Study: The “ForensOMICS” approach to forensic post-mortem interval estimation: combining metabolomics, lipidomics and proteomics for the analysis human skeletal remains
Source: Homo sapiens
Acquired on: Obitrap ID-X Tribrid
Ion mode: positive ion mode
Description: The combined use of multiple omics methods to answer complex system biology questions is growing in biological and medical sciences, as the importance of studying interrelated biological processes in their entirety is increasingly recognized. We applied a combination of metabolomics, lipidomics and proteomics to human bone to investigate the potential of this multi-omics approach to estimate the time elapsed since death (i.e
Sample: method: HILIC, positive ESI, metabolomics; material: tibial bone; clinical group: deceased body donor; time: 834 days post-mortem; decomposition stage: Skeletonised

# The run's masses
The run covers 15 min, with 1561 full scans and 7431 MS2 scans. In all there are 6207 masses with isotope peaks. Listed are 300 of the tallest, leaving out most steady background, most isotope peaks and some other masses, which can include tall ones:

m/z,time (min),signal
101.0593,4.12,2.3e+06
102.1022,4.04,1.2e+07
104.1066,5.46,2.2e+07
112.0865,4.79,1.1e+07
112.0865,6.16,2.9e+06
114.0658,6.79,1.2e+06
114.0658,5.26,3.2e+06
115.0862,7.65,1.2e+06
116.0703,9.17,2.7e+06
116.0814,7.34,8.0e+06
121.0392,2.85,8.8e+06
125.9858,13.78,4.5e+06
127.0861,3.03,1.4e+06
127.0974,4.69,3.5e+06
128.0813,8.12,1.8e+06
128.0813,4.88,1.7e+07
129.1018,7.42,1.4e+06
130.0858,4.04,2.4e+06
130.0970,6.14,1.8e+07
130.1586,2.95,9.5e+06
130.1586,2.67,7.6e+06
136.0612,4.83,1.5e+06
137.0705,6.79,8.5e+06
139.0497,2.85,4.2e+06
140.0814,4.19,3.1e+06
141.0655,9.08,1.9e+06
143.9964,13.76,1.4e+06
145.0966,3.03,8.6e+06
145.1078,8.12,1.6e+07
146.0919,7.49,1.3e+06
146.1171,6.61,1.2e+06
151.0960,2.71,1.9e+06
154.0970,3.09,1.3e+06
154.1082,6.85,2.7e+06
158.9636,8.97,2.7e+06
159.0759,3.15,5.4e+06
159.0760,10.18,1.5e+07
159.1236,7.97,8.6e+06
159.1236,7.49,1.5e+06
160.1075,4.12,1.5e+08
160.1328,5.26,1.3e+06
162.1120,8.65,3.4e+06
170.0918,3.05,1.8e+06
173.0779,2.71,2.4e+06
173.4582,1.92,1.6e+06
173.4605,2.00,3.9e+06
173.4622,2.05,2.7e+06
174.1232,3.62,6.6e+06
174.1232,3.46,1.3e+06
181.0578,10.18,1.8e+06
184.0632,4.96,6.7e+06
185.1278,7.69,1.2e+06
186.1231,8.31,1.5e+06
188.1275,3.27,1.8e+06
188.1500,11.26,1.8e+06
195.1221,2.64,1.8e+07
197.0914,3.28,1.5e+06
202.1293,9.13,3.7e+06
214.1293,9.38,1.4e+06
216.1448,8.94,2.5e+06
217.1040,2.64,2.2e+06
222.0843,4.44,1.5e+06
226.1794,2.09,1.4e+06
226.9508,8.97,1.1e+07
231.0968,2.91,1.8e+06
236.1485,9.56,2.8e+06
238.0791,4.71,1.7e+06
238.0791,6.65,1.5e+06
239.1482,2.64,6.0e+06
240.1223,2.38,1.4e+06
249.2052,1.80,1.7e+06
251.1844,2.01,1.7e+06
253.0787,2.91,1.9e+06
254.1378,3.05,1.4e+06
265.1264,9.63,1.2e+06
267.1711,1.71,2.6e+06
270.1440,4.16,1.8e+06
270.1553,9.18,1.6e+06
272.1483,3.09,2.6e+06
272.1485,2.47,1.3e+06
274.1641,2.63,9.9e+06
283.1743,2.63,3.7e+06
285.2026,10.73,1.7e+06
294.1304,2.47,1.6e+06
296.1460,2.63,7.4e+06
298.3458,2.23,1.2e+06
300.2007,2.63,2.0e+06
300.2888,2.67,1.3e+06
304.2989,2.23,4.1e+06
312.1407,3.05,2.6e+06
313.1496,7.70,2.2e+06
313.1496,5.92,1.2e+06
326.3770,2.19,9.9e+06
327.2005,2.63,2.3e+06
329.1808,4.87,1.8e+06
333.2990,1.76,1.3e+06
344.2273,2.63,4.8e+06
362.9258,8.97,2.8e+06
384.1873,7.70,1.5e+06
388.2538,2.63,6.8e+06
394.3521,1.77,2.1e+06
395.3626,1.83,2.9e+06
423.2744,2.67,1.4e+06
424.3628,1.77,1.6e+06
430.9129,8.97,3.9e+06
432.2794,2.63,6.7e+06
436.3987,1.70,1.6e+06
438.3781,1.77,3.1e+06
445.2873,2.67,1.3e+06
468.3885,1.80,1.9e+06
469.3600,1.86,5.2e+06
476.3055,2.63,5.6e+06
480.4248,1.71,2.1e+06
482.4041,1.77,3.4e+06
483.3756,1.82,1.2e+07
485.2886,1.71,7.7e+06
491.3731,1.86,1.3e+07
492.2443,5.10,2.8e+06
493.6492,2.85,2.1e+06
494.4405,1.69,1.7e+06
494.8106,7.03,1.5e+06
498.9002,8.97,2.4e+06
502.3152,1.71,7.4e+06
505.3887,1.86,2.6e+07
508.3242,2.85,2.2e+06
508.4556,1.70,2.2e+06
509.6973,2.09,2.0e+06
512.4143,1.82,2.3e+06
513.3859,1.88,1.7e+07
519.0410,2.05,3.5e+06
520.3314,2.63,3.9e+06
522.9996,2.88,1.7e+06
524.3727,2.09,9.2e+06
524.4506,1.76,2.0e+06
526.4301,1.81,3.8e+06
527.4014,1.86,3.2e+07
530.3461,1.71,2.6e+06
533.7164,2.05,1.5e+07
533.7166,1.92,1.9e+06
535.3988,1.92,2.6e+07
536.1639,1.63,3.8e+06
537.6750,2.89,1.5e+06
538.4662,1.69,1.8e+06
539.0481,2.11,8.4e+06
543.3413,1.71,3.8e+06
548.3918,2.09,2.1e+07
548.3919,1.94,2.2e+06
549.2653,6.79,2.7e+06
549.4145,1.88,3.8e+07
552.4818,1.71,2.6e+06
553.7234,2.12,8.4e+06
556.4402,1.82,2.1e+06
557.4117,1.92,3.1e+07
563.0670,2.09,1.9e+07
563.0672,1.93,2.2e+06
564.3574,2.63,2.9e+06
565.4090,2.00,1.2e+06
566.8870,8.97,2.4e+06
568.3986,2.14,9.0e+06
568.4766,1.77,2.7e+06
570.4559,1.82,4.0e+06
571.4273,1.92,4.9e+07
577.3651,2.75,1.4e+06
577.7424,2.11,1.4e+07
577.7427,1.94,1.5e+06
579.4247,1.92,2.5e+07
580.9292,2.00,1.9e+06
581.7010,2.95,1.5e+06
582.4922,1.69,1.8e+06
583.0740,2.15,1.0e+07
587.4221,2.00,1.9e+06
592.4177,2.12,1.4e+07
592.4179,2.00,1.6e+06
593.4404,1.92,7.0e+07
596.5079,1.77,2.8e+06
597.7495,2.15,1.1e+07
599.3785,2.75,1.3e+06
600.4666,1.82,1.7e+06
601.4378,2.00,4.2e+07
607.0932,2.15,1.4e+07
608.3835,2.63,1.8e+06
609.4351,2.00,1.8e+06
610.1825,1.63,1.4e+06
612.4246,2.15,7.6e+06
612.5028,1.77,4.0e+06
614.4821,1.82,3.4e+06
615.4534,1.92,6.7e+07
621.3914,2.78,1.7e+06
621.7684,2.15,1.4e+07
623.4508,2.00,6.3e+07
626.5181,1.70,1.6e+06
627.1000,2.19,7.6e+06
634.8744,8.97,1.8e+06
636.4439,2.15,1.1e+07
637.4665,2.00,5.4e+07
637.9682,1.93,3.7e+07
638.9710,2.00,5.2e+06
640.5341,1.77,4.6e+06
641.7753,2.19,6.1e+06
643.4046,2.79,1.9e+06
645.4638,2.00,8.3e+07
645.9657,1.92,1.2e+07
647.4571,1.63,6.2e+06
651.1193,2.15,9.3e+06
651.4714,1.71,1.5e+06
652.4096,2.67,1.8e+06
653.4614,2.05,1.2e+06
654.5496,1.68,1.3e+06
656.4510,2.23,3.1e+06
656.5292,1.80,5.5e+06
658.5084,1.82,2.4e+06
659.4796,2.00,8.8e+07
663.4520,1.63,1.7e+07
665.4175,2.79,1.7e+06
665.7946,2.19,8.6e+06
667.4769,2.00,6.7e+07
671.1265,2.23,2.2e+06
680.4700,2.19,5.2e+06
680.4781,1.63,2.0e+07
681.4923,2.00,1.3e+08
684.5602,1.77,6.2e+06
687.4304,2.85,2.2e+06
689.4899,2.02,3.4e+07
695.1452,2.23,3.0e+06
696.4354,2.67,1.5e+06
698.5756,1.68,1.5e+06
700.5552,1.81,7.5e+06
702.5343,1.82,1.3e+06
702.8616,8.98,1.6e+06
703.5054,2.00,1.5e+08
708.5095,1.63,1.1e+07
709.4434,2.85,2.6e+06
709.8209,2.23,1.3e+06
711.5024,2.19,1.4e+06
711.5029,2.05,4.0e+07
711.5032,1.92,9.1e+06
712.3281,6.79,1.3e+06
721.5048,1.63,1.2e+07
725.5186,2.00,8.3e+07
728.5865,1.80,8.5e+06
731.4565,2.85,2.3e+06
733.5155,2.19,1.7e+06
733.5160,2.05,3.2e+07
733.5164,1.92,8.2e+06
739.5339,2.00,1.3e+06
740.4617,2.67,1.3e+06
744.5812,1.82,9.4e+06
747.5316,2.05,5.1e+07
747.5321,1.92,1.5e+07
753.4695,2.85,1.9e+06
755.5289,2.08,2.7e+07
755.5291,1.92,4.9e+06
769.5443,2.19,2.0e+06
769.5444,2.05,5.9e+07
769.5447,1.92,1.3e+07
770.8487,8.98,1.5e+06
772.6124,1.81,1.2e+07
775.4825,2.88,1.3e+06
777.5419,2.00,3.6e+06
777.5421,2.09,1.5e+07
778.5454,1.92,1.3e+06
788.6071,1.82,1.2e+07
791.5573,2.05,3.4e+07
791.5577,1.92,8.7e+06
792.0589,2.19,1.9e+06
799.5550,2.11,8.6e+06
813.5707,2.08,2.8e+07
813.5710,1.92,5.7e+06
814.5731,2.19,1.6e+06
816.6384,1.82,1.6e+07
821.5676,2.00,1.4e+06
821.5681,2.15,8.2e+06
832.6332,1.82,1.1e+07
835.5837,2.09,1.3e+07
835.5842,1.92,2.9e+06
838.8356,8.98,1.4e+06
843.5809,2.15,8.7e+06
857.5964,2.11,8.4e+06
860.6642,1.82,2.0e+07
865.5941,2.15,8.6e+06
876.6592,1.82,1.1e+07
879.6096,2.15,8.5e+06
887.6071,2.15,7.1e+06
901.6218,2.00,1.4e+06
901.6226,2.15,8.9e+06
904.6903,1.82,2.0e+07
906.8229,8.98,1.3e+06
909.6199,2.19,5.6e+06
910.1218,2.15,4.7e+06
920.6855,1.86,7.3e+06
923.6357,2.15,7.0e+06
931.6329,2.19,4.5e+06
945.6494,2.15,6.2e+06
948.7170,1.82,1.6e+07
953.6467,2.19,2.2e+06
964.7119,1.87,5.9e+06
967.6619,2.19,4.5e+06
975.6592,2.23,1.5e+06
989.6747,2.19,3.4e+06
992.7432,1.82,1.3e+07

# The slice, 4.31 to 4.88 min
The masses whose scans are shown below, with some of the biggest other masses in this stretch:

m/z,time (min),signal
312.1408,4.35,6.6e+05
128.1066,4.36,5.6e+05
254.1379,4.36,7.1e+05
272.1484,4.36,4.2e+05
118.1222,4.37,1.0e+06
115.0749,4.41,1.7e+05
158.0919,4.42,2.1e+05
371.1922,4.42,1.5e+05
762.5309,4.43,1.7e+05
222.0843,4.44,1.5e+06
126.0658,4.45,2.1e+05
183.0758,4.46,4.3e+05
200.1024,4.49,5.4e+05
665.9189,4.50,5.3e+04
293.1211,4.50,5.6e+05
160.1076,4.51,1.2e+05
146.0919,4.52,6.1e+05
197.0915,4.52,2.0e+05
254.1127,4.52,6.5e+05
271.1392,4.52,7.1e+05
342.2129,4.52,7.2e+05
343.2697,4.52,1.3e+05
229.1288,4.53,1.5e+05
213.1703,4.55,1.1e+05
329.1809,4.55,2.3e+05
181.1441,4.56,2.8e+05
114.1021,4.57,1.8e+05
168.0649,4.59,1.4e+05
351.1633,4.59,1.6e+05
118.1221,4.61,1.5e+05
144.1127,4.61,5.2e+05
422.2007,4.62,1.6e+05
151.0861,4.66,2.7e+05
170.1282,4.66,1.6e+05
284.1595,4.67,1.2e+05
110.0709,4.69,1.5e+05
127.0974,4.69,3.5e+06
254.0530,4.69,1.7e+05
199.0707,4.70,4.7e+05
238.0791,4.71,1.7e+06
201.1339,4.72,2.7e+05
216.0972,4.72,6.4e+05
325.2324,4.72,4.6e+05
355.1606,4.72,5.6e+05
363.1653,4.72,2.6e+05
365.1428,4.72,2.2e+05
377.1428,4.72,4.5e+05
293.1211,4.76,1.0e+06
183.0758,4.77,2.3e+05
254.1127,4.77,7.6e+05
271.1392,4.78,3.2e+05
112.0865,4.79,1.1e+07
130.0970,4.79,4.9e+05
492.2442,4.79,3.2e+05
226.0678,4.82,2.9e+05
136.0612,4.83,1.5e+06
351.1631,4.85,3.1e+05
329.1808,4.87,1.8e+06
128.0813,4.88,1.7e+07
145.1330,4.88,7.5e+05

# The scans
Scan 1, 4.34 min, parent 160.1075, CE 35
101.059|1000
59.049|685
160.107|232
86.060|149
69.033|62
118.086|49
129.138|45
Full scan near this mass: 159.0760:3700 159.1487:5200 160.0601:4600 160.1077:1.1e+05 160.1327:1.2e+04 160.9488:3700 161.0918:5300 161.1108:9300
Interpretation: Ion C6H14N3O2+, likely [M+H]+ of C6H13N3O2; structure open. Likely class: Carboxylic acids and derivatives.
Assigned peaks: 59.049: C3H7O+ | 69.033: C4H5O+ (loss of C2H9N3O) | 86.060: C4H8NO+ (loss of C2H6N2O) | 101.059: C5H9O2+ (loss of CH5N3) | 118.086: C5H12NO2+ (loss of CH2N2) | 160.107: precursor
Candidates for C6H13N3O2 [M+H]+, with the chance of each: 0.49 Guanidinobutyric acid methyl ester, COC(=O)CCCNC(=N)N | 0.51 none of these

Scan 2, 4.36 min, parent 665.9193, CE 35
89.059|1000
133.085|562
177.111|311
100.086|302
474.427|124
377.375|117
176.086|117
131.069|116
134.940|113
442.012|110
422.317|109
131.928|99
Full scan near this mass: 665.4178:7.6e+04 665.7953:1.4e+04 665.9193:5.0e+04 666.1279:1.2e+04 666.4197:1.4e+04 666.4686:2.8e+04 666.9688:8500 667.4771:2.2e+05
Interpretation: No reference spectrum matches. No confident formula. The spectrum may be mixed.

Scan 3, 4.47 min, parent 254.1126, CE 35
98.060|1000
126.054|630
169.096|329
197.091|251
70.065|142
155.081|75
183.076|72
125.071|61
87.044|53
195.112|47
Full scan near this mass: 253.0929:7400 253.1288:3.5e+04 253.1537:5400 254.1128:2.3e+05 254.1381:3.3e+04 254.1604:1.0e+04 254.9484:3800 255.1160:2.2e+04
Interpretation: Ion formula C11H16N3O4+; adduct and structure open. Likely class: Carboxylic acids and derivatives.
Assigned peaks: 70.065: C4H8N+ | 87.044: C4H7O2+ | 98.060: C5H8NO+ | 125.071: C6H9N2O+ | 126.054: C6H8NO2+ | 155.081: C7H11N2O2+ (loss of C4H5NO2) | 169.096: C8H13N2O2+ (loss of C3H3NO2) | 183.076: C8H11N2O3+ (loss of C3H5NO) | 195.112: C10H15N2O2+ (loss of CHNO2) | 197.091: C9H13N2O3+ (loss of C2H3NO)

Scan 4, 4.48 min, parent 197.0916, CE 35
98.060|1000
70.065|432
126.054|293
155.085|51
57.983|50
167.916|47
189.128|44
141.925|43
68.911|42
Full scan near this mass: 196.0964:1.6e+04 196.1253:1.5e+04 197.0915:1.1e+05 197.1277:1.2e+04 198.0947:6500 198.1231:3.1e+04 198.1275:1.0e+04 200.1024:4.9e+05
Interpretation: Ion formula C9H13N2O3+; adduct and structure open.
Assigned peaks: 70.065: C4H8N+ | 98.060: C5H8NO+ (loss of C4H5NO2) | 126.054: C6H8NO2+ (loss of C3H5NO)
Candidates for C9H14N2O4 [M+H-H2O]+, with the chance of each: 0.23 2-[[2-(2-oxopyrrolidin-1-yl)acetyl]amino]propanoic acid, CC(NC(=O)CN1CCCC1=O)C(=O)O | 0.77 none of these

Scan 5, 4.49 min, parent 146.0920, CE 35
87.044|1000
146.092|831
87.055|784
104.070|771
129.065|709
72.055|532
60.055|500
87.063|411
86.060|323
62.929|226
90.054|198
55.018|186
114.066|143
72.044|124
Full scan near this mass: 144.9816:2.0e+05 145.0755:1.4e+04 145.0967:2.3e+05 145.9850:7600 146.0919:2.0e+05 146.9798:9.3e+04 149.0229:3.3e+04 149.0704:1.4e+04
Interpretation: Ion C5H12N3O2+, likely [M+H]+ of C5H11N3O2; structure open. Likely class: Carboxylic acids and derivatives.
Assigned peaks: 55.018: C3H3O+ (loss of C2H9N3O) | 72.044: C3H6NO+ (loss of C2H6N2O) | 86.060: C4H8NO+ (loss of CH4N2O) | 87.044: C4H7O2+ (loss of CH5N3) | 87.055: C3H7N2O+ (loss of C2H5NO) | 90.054: C3H8NO2+ (loss of C2H4N2) | 104.070: C4H10NO2+ (loss of CH2N2) | 114.066: C4H8N3O+ (loss of CH4O) | 129.065: C5H9N2O2+ (loss of NH3) | 146.092: precursor

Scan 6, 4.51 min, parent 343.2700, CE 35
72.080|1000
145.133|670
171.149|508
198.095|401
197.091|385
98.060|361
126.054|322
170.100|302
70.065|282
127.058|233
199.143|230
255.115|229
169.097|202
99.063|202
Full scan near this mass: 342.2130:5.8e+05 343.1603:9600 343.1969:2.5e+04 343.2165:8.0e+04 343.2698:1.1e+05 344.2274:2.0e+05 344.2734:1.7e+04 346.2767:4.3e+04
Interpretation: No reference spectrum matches. No confident formula. The spectrum may be mixed.

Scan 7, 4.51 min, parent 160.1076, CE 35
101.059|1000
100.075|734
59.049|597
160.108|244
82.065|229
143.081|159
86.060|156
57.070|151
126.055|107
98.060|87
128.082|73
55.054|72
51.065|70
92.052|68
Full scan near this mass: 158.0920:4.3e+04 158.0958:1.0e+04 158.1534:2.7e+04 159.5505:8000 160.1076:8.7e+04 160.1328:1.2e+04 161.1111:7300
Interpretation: Ion C6H14N3O2+, likely [M+H]+ of C6H13N3O2; structure open.
Assigned peaks: 55.054: C4H7+ | 57.070: C4H9+ | 59.049: C3H7O+ | 82.065: C5H8N+ (loss of CH6N2O2) | 86.060: C4H8NO+ (loss of C2H6N2O) | 98.060: C5H8NO+ (loss of CH6N2O) | 100.075: C5H10NO+ (loss of CH4N2O) | 101.059: C5H9O2+ (loss of CH5N3) | 128.082: C5H10N3O+ (loss of CH4O) | 143.081: C6H11N2O2+ (loss of NH3) | 160.108: precursor
Candidates for C6H13N3O2 [M+H]+, with the chance of each: 0.34 delta-guanidinovaleric acid, N=C(N)NCCCCC(=O)O | 0.66 none of these

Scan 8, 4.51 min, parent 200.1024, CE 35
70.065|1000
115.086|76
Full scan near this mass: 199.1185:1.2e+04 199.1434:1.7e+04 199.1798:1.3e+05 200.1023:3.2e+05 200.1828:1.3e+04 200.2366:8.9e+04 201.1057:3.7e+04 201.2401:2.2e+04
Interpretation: Ion C8H14N3O3+, likely [M+H]+ of C8H13N3O3; structure open. Likely class: Carboxylic acids and derivatives.
Assigned peaks: 70.065: C4H8N+ | 115.086: C5H11N2O+ (loss of C3H3NO2)
Candidates for C8H13N3O3 [M+H]+, with the chance of each: 0.42 1-(2-formamidoacetyl)pyrrolidine-2-carboxamide, NC(=O)C1CCCN1C(=O)CNC=O | 0.58 none of these

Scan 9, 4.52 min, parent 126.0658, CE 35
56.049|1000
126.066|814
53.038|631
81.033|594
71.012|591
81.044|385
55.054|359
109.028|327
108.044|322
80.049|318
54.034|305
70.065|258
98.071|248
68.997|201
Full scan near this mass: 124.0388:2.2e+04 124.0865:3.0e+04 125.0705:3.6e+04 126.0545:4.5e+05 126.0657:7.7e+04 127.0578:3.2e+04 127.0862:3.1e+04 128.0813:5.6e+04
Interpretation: Ion C5H8N3O+, likely [M+H]+ of C5H7N3O; structure open.
Assigned peaks: 53.038: C4H5+ (loss of CH3N3O) | 54.034: C3H4N+ (loss of C2H4N2O) | 55.054: C4H7+ (loss of CHN3O) | 56.049: C3H6N+ (loss of C2H2N2O) | 70.065: C4H8N+ (loss of CN2O) | 81.044: C4H5N2+ (loss of CH3NO) | 98.071: C4H8N3+ (loss of CO) | 126.066: precursor

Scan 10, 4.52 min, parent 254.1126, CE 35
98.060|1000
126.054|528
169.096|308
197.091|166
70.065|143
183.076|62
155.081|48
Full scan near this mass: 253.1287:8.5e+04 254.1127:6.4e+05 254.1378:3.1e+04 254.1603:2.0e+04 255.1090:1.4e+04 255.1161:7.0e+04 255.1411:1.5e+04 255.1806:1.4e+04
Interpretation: Ion formula C11H16N3O4+; adduct and structure open. Likely class: Carboxylic acids and derivatives.
Assigned peaks: 70.065: C4H8N+ | 98.060: C5H8NO+ | 126.054: C6H8NO2+ | 155.081: C7H11N2O2+ (loss of C4H5NO2) | 169.096: C8H13N2O2+ (loss of C3H3NO2) | 183.076: C8H11N2O3+ (loss of C3H5NO) | 197.091: C9H13N2O3+ (loss of C2H3NO)

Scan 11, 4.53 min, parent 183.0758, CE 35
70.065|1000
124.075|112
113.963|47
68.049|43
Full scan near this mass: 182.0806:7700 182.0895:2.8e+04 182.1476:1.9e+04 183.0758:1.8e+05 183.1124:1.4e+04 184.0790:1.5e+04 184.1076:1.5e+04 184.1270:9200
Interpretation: Ion formula C8H11N2O3+; adduct and structure open.
Assigned peaks: 68.049: C4H6N+ | 70.065: C4H8N+ | 124.075: C7H10NO+ (loss of CHNO2)

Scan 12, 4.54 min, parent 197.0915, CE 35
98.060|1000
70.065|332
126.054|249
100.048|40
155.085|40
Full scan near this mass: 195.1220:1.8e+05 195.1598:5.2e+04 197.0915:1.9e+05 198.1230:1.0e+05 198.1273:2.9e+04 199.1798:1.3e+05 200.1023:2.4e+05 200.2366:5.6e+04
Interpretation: Ion formula C9H13N2O3+; adduct and structure open.
Assigned peaks: 70.065: C4H8N+ | 98.060: C5H8NO+ (loss of C4H5NO2) | 126.054: C6H8NO2+ (loss of C3H5NO)
Candidates for C9H14N2O4 [M+H-H2O]+, with the chance of each: 0.23 2-[[2-(2-oxopyrrolidin-1-yl)acetyl]amino]propanoic acid, CC(NC(=O)CN1CCCC1=O)C(=O)O | 0.77 none of these

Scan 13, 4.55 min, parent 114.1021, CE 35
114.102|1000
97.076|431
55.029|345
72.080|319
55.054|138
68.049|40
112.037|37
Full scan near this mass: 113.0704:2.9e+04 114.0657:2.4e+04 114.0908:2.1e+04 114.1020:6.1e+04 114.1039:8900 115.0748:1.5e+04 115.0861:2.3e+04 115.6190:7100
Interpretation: Ion formula C5H12N3+; adduct and structure open. Possibly formed in the source.
Assigned peaks: 55.029: C2H3N2+ (loss of C3H9N) | 55.054: C4H7+ (loss of CH5N3) | 68.049: C4H6N+ (loss of CH6N2) | 72.080: C4H10N+ (loss of CH2N2) | 97.076: C5H9N2+ (loss of NH3) | 114.102: precursor

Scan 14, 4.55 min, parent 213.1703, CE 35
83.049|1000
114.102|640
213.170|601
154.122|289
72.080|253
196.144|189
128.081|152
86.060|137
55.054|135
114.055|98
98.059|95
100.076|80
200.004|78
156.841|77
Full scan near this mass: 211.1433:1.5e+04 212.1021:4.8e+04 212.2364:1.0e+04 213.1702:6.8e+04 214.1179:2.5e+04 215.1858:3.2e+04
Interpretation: Ion C10H21N4O+, likely [M+H]+ of C10H20N4O; structure open.
Assigned peaks: 55.054: C4H7+ | 72.080: C4H10N+ | 83.049: C5H7O+ | 86.060: C4H8NO+ | 98.059: C5H8NO+ | 100.076: C5H10NO+ | 114.102: C5H12N3+ (loss of C5H9NO) | 128.081: C5H10N3O+ (loss of C5H11N) | 154.122: C9H16NO+ (loss of CH5N3) | 196.144: C10H18N3O+ (loss of NH3) | 213.170: precursor
Candidates for C10H20N4O [M+H]+, with the chance of each: 0.09 CC(C)=CC(=O)NCCCCNC(=N)N (in silico) | 0.05 CC=C(C)C(=O)NCCCCNC(=N)N (in silico) | 0.04 CCC=CC(=O)NCCCCNC(=N)N (in silico) | 0.82 none of these

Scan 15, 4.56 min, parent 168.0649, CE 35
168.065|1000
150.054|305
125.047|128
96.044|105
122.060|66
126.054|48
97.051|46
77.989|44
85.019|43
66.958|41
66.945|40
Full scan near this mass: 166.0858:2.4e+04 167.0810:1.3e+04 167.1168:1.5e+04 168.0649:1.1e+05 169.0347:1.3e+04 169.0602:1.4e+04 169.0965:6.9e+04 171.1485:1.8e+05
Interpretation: Ion C8H10NO3+, likely [M+H]+ of C8H9NO3; structure open.
Assigned peaks: 96.044: C5H6NO+ (loss of C3H4O2) | 122.060: C7H8NO+ (loss of CH2O2) | 125.047: C6H7NO2+• | 126.054: C6H8NO2+ (loss of C2H2O) | 150.054: C8H8NO2+ (loss of H2O) | 168.065: precursor

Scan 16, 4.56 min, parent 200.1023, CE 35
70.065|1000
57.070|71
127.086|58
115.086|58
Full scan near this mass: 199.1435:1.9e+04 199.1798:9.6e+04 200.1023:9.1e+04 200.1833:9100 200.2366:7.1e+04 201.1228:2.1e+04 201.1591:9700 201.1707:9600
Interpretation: Ion C8H14N3O3+, likely [M+H]+ of C8H13N3O3; structure open.
Assigned peaks: 57.070: C4H9+ | 70.065: C4H8N+ | 115.086: C5H11N2O+ (loss of C3H3NO2) | 127.086: C6H11N2O+ (loss of C2H3NO2)
Candidates for C8H13N3O3 [M+H]+, with the chance of each: 0.42 1-(2-formamidoacetyl)pyrrolidine-2-carboxamide, NC(=O)C1CCCN1C(=O)CNC=O | 0.58 none of these

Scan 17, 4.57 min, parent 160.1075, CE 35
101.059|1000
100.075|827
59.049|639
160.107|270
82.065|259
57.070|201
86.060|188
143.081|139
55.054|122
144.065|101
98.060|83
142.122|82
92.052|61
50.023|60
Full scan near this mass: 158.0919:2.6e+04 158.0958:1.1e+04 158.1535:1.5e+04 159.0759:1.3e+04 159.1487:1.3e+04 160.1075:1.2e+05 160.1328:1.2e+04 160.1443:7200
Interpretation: Ion C6H14N3O2+, likely [M+H]+ of C6H13N3O2; structure open.
Assigned peaks: 55.054: C4H7+ | 57.070: C4H9+ | 59.049: C3H7O+ | 82.065: C5H8N+ (loss of CH6N2O2) | 86.060: C4H8NO+ (loss of C2H6N2O) | 98.060: C5H8NO+ (loss of CH6N2O) | 100.075: C5H10NO+ (loss of CH4N2O) | 101.059: C5H9O2+ (loss of CH5N3) | 143.081: C6H11N2O2+ (loss of NH3) | 160.107: precursor
Candidates for C6H13N3O2 [M+H]+, with the chance of each: 0.34 delta-guanidinovaleric acid, N=C(N)NCCCCC(=O)O | 0.66 none of these

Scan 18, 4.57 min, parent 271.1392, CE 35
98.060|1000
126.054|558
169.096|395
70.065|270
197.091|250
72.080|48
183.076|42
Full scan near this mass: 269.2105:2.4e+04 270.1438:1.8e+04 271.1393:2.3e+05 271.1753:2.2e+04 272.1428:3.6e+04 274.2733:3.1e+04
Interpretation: Ion C11H19N4O4+, likely [M+H]+ of C11H18N4O4; structure open.
Assigned peaks: 70.065: C4H8N+ | 72.080: C4H10N+ | 98.060: C5H8NO+ | 126.054: C6H8NO2+ | 169.096: C8H13N2O2+ | 183.076: C8H11N2O3+ (loss of C3H8N2O) | 197.091: C9H13N2O3+ (loss of C2H6N2O)
Candidates for C11H18N4O4 [M+H]+, with the chance of each: 0.15 CC(NC(=O)C1CCCN1C=O)C(=O)NCC(N)=O (in silico) | 0.85 none of these

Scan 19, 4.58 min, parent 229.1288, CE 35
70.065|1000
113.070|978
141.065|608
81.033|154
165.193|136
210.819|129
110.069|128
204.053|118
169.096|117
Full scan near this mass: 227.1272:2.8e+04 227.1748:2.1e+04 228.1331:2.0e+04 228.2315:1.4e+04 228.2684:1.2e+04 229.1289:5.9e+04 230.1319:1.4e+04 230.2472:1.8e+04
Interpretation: Ion C9H17N4O3+, likely [M+H]+ of C9H16N4O3; structure open. Likely class: Carboxylic acids and derivatives.
Assigned peaks: 70.065: C4H8N+ | 81.033: C5H5O+ | 113.070: C5H9N2O+ | 141.065: C6H9N2O2+ (loss of C3H8N2O) | 169.096: C8H13N2O2+ (loss of CH4N2O)
Candidates for C9H16N4O3 [M+H]+, with the chance of each: 0.10 CC(NC(=O)C1CCCN1C(N)=O)C(N)=O (in silico) | 0.90 none of these

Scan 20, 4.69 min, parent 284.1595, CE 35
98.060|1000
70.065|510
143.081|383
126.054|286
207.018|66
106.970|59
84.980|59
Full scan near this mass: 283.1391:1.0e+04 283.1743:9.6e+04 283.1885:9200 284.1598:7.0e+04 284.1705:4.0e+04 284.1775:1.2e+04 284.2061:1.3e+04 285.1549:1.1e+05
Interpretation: Best ion formula, uncertain: C13H22N3O4+.
Assigned peaks: 70.065: C4H8N+ | 98.060: C5H8NO+ | 126.054: C6H8NO2+ | 143.081: C6H11N2O2+
Candidates for C13H21N3O4 [M+H]+, with the chance of each: 0.39 Ala-Pro-Pro, CC(N)C(=O)N1CCCC1C(=O)N1CCCC1C(=O)O | 0.04 Pro-Pro-Ala, CC(NC(=O)C1CCCN1C(=O)C1CCCN1)C(=O)O | 0.57 none of these

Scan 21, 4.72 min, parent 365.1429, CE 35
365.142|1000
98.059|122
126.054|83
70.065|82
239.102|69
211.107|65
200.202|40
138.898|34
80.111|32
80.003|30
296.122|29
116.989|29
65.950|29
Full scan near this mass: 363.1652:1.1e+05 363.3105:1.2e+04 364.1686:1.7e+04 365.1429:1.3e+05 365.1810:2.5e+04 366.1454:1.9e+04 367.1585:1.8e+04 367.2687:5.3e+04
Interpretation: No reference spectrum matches. No confident formula.

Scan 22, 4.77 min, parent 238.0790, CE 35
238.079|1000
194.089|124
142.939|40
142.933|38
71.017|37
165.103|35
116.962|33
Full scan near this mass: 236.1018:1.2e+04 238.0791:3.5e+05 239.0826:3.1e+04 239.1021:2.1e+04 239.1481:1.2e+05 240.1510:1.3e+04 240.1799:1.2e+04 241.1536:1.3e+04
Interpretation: Best ion formula, uncertain: C8H13N3NaO4+. This scan alone may not settle the call.

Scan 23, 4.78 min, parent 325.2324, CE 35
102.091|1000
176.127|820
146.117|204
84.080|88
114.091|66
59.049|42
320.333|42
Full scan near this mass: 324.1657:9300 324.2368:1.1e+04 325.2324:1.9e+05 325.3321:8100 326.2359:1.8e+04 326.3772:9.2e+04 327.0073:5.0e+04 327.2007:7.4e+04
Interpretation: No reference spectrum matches. Candidate ion formulas, none certain: C14H33N2O6+ 0.37.

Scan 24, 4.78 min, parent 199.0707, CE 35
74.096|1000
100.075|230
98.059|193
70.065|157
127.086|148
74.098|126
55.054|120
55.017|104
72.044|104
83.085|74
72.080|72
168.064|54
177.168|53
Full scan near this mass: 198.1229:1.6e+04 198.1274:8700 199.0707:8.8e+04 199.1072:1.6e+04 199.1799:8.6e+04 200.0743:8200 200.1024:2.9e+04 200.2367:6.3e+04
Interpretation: Ion formula C8H11N2O4+; adduct and structure open. Another ion of the same compound would help confirm this. The spectrum may be mixed.

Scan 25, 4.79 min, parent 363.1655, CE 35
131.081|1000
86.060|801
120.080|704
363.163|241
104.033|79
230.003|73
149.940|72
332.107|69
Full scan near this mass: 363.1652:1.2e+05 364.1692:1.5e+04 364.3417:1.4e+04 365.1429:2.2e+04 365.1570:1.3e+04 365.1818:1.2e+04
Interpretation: Ion C17H23N4O5+, likely [M+H]+ of C17H22N4O5; structure open.
Assigned peaks: 86.060: C4H8NO+ | 104.033: C3H6NO3+ | 120.080: C8H10N+ | 131.081: C5H11N2O2+ | 363.163: precursor
Candidates for C17H22N4O5 [M+H]+, with the chance of each: 0.14 NC(=O)C1CC(O)CN1C(=O)C(Cc1ccccc1)NC(=O)CNC=O (in silico) | 0.86 none of these

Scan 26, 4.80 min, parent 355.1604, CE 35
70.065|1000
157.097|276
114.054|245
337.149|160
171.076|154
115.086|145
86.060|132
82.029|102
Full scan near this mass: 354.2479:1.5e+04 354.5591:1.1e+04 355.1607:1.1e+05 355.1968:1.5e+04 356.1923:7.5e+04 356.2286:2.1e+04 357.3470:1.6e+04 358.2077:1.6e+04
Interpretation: Best ion formula, uncertain: C15H23N4O6+.
Assigned peaks: 70.065: C4H8N+ | 82.029: C4H4NO+ | 86.060: C4H8NO+ | 114.054: C5H8NO2+ | 115.086: C5H11N2O+ | 157.097: C7H13N2O2+ | 171.076: C7H11N2O3+ | 337.149: C15H21N4O5+ (loss of H2O)

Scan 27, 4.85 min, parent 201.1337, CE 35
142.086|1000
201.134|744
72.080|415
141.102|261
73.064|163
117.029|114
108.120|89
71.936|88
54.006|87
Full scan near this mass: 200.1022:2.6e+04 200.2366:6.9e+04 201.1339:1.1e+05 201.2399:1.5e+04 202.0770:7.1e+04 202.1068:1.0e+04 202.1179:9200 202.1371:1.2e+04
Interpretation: Ion C8H17N4O2+, likely [M+H]+ of C8H16N4O2; structure open.
Assigned peaks: 72.080: C4H10N+ | 73.064: C4H9O+ | 141.102: C7H13N2O+ (loss of CH4N2O) | 142.086: C7H12NO2+ (loss of CH5N3) | 201.134: precursor
Candidates for C8H16N4O2 [M+H]+, with the chance of each: 0.19 CC(=O)C(=O)NCCCCNC(=N)N (in silico) | 0.03 N=C(N)NCCCCNC(=O)C=CO (in silico) | 0.78 none of these

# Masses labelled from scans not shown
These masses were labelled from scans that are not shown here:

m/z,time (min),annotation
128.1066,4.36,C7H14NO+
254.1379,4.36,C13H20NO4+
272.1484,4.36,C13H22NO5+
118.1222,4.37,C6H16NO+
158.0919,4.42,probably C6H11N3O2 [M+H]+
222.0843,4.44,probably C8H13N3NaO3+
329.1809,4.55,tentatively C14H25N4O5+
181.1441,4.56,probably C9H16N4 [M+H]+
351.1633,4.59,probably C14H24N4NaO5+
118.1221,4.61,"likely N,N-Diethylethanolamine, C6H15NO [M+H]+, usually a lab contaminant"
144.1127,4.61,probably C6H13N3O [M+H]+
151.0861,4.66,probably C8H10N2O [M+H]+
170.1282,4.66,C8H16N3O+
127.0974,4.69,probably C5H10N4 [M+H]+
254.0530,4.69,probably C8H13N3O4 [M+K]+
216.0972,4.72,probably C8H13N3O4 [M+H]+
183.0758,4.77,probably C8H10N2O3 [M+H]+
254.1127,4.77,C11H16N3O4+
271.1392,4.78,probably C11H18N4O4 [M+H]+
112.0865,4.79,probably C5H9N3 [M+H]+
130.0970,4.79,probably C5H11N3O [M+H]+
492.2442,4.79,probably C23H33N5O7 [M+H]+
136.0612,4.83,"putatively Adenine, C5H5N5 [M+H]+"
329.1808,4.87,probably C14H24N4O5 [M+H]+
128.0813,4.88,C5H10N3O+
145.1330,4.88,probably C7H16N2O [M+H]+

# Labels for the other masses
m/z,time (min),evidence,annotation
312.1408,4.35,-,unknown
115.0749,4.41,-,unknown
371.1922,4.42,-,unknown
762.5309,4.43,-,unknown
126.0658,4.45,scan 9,probably C5H7N3O [M+H]+
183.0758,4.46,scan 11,C8H11N2O3+
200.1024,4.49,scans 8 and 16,probably C8H13N3O3 [M+H]+
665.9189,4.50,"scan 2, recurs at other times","unknown (perhaps background, or a peak's tail)"
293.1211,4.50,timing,probably [M+Na]+ of the molecule that gives 271.1392 (C11H18N4O4)
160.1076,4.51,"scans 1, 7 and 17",probably C6H13N3O2 [M+H]+
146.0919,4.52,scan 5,probably C5H11N3O2 [M+H]+
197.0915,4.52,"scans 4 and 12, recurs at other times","C9H13N2O3+ (perhaps background, or a peak's tail)"
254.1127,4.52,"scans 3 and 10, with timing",probably [M+H-NH3]+ of the molecule that gives 271.1392 (C11H18N4O4)
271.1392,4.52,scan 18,probably C11H18N4O4 [M+H]+
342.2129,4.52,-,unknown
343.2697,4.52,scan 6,unknown
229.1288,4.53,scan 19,probably C9H16N4O3 [M+H]+
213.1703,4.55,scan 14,probably C10H20N4O [M+H]+
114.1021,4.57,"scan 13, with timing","C5H12N3+, probably an in-source fragment of the molecule that gives 213.1703 (C10H20N4O)"
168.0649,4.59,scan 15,probably C8H9NO3 [M+H]+
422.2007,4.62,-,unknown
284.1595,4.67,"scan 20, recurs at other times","tentatively C13H22N3O4+ (perhaps background, or a peak's tail)"
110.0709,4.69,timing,probably [M+H-NH3]+ of the molecule that gives 127.0974 (C5H10N4)
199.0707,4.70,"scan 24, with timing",probably [M+H-NH3]+ of the molecule that gives 216.0972 (C8H13N3O4)
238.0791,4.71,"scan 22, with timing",probably [M+Na]+ of the molecule that gives 216.0972 (C8H13N3O4)
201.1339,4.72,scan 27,probably C8H16N4O2 [M+H]+
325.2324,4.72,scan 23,unknown
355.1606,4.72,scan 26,tentatively C15H23N4O6+
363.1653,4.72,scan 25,probably C17H22N4O5 [M+H]+
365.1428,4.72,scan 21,unknown
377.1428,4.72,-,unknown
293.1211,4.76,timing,probably [M+Na]+ of the molecule that gives 271.1392 (C11H18N4O4)
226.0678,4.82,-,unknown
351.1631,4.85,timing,probably [M+Na]+ of the molecule that gives 329.1808 (C14H24N4O5)

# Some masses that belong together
- At 4.52 min, 3 masses probably come from one molecule, C11H18N4O4: 271.1392 [M+H]+, 293.1211 [M+Na]+ and 254.1127 [M+H-NH3]+.
- At 4.55 min, 2 masses probably come from one molecule, C10H20N4O: 213.1703 [M+H]+ and 114.1021 fragment.
- At 4.69 min, 2 masses probably come from one molecule, C5H10N4: 127.0974 [M+H]+ and 110.0709 [M+H-NH3]+.
- At 4.72 min, 3 masses probably come from one molecule, C8H13N3O4: 216.0972 [M+H]+, 238.0791 [M+Na]+ and 199.0707 [M+H-NH3]+.
- At 4.78 min, 2 masses probably come from one molecule, C11H18N4O4: 271.1392 [M+H]+ and 293.1211 [M+Na]+.
- At 4.87 min, 2 masses probably come from one molecule, C14H24N4O5: 329.1808 [M+H]+ and 351.1631 [M+Na]+.